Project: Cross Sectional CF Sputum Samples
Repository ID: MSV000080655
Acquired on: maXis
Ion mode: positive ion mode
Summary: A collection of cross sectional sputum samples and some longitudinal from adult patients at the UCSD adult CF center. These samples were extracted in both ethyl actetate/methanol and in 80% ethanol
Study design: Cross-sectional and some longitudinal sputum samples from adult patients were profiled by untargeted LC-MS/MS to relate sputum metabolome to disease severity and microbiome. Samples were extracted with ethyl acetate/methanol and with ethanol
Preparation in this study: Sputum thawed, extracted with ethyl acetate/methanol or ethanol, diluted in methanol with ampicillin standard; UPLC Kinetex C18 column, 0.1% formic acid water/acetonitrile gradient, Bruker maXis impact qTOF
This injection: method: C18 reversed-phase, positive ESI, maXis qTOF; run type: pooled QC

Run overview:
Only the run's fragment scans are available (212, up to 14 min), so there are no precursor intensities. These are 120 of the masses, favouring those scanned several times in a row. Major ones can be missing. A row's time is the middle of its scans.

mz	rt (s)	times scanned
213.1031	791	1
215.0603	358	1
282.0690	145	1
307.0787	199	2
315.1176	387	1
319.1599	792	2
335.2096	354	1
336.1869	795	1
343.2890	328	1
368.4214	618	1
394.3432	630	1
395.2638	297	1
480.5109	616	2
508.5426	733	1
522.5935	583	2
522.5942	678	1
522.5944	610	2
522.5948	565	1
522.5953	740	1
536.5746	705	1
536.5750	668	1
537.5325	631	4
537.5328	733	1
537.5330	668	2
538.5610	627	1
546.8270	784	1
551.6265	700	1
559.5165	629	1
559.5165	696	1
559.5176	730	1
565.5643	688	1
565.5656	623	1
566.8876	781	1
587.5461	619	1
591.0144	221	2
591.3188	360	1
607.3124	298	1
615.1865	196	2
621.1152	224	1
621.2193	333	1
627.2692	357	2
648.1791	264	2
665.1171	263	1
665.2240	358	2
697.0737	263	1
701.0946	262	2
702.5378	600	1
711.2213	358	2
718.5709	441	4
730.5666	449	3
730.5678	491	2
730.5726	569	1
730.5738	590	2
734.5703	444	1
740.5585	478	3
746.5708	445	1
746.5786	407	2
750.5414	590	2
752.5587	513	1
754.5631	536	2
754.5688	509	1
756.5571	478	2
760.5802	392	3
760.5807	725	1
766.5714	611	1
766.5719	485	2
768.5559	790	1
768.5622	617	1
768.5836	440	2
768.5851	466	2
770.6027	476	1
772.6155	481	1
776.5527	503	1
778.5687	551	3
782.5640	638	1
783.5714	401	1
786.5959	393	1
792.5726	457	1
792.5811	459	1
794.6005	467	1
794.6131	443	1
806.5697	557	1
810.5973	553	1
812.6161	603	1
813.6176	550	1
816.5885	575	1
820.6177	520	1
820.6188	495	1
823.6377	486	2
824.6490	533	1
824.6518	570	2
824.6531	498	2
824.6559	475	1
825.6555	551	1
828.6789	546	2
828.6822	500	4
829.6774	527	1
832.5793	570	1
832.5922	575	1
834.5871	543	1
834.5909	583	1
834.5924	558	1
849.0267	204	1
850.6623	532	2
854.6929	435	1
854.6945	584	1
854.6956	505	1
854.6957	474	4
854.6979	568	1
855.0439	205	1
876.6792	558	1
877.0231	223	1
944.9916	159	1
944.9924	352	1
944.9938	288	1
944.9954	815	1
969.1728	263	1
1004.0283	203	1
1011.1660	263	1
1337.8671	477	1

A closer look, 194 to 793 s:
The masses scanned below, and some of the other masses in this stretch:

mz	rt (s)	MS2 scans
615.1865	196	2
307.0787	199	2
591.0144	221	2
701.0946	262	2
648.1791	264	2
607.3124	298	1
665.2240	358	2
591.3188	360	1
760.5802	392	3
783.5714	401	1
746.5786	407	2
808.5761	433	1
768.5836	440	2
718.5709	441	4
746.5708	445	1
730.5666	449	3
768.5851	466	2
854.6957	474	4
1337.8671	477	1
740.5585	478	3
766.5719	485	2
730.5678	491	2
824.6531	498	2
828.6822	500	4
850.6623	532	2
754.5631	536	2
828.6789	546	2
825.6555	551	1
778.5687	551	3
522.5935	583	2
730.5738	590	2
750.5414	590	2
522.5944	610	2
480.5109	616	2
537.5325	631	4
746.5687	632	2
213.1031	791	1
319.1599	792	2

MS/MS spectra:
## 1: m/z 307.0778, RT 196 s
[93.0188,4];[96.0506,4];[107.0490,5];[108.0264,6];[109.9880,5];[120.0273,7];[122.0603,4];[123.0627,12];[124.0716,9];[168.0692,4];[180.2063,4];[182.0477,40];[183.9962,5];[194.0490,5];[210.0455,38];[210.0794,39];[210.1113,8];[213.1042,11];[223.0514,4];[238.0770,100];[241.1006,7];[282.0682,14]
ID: Candidate ion formulas, none certain: C11H19N2O4S2+ 0.09.

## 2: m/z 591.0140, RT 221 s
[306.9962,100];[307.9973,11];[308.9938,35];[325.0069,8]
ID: The ion is C20H18Cl2N8NaO4S2+. This scan alone may not settle the call. Confidence 0.95.

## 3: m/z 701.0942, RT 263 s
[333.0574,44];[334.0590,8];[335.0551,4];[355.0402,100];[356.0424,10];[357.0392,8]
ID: Candidate ion formulas, none certain: C29H26NaO19+ 0.28.

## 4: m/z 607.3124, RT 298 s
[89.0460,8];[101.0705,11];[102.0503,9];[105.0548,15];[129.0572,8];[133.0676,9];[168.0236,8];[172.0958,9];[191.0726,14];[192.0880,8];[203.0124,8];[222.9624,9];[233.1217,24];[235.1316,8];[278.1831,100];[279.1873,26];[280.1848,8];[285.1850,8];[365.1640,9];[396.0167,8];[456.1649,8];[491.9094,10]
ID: No confident match or formula.

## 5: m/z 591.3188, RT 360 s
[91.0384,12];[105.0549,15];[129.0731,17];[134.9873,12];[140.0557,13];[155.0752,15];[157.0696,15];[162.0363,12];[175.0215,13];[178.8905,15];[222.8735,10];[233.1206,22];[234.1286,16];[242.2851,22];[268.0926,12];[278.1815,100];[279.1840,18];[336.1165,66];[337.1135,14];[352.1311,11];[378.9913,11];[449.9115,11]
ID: Not annotated.

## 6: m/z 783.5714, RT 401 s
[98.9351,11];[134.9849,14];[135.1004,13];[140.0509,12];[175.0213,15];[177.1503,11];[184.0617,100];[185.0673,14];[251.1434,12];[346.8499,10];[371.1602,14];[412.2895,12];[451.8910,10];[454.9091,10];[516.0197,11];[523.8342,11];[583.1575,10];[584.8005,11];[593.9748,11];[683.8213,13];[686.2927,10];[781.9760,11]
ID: Tentative composition C44H81NO8P+. The selected precursor is its M+1 isotope peak.

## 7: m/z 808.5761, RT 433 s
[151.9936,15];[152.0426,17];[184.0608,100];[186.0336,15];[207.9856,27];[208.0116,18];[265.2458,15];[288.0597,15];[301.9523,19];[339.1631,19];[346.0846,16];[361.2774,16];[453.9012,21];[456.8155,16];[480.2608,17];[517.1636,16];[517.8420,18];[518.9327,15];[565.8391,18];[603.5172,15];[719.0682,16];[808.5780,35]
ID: Tentative composition C44H84NNaO8P+. This ion alone may not settle the call.

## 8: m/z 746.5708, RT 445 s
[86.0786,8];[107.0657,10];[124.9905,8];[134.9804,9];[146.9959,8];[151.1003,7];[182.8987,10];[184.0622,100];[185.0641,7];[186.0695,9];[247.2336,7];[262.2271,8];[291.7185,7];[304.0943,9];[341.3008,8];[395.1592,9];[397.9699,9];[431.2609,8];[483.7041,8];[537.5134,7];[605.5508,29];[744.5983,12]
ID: Tentative composition C41H81NO8P+.

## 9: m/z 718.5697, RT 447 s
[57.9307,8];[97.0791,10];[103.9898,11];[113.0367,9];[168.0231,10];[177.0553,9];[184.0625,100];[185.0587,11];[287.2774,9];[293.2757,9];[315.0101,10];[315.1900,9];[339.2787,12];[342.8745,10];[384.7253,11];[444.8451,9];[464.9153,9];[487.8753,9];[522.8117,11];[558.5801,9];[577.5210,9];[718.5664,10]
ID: Tentative composition C40H81NO7P+. This scan alone may not settle the call. Some main peaks are unassigned, so the spectrum may be mixed.

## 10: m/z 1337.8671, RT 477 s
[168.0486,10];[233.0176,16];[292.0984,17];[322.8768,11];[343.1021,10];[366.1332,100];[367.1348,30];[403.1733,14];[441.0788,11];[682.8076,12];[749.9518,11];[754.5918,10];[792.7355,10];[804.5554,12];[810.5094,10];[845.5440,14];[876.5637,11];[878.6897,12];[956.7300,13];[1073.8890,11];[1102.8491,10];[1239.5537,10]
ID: Tentative composition C68H125N2O23+. Confidence 0.57.
Assigned peaks:
292.0984: C18H14NO3+
343.1021: C15H19O9+
366.1332: C21H20NO5+
845.5440: C41H81O17+
876.5637: C45H82NO15+
878.6897: C48H96NO12+
Structure candidates for C68H124N2O23 [M+H]+, most likely first:
Gb4Cer d18:1/24:1, CCCCCCCCC=CCCCCCCCCCCCCCC(=O)NC(COC1OC(CO)C(OC2OC(CO)C(OC3OC(CO)C(O)C(OC4OC(CO)C(O)C(O)C4NC(C)=O)C3O)C(O)C2O)C(O)C1O)C(O)C=CCCCCCCCCCCCCC: 13%
GA1 d18:1/24:1, CCCCCCCCC=CCCCCCCCCCCCCCC(=O)NC(COC1OC(CO)C(OC2OC(CO)C(OC3OC(CO)C(O)C(OC4OC(CO)C(O)C(O)C4O)C3NC(C)=O)C(O)C2O)C(O)C1O)C(O)C=CCCCCCCCCCCCCC: 6%
GA1 d20:0/22:2, CCCCCC=CCC=CCCCCCCCCCCCC(=O)NC(COC1OC(CO)C(OC2OC(CO)C(OC3OC(CO)C(O)C(OC4OC(CO)C(O)C(O)C4O)C3NC(C)=O)C(O)C2O)C(O)C1O)C(O)CCCCCCCCCCCCCCCCC: 6%
iGb4Cer d18:1/24:1, CCCCCCCCC=CCCCCCCCCCCCCCC(=O)NC(COC1OC(CO)C(OC2OC(CO)C(O)C(OC3OC(CO)C(O)C(OC4OC(CO)C(O)C(O)C4NC(C)=O)C3O)C2O)C(O)C1O)C(O)C=CCCCCCCCCCCCCC: 5%
GA1 d20:1/22:1, CCCCCCCCC=CCCCCCCCCCCCC(=O)NC(COC1OC(CO)C(OC2OC(CO)C(OC3OC(CO)C(O)C(OC4OC(CO)C(O)C(O)C4O)C3NC(C)=O)C(O)C2O)C(O)C1O)C(O)C=CCCCCCCCCCCCCCCC: 4%
not listed: 66%

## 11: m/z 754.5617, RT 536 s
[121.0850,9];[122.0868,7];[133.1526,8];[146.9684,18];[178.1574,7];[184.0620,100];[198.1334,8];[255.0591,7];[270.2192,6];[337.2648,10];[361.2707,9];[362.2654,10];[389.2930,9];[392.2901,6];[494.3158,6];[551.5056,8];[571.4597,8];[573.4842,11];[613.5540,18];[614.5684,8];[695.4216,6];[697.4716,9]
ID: Unassigned.

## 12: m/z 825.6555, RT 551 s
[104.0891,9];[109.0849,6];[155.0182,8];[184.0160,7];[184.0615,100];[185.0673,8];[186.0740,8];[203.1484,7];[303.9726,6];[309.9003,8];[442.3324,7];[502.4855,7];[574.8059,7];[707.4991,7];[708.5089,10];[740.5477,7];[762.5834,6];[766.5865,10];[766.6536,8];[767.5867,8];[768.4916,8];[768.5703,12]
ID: Tentatively the lipid PC O-40:4 (C48H90NO7P, [M+H]+). The selected precursor is its M+1 isotope peak. Confidence 0.57.

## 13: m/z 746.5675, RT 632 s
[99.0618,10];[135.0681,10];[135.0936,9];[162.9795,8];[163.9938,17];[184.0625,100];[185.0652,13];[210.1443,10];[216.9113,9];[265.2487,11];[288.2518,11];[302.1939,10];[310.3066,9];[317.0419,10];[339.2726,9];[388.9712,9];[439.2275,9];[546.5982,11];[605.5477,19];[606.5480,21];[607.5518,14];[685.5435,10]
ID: Tentative composition C41H81NO8P+.

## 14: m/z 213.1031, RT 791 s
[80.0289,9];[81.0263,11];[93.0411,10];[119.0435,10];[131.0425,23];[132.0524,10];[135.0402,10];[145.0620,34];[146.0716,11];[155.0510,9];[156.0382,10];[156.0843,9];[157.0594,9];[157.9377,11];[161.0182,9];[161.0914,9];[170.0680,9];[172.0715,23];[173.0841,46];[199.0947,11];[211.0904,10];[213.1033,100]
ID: Unassigned.

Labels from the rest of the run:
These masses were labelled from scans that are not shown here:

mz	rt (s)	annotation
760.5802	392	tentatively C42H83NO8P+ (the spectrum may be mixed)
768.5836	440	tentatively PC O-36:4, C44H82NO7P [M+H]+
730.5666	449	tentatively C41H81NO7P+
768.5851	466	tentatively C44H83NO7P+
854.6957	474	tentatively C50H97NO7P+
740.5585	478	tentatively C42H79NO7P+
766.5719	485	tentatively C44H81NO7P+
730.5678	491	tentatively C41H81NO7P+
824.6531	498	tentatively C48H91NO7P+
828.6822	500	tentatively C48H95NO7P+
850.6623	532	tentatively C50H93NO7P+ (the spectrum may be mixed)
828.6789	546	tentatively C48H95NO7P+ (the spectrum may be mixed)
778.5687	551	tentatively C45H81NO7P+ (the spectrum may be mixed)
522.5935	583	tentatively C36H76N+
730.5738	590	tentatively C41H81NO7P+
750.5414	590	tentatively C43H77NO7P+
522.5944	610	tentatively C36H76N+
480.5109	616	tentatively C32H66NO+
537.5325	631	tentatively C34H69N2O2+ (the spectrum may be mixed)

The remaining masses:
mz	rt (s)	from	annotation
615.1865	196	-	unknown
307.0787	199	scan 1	unknown
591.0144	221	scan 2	probably C20H18Cl2N8NaO4S2+
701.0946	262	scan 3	unknown
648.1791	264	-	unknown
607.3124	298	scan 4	unknown
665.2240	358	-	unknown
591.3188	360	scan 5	unknown
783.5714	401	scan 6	perhaps an isotope peak of C44H81NO8P+
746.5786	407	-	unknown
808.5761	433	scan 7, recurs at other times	tentatively C44H84NNaO8P+ (perhaps background, or a peak's tail)
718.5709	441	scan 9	tentatively C40H81NO7P+ (the spectrum may be mixed)
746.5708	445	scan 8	tentatively C41H81NO8P+
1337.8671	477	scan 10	tentatively C68H125N2O23+
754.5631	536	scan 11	unknown
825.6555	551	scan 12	perhaps an isotope peak of C48H91NO7P+
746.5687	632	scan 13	tentatively C41H81NO8P+
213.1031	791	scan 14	unknown
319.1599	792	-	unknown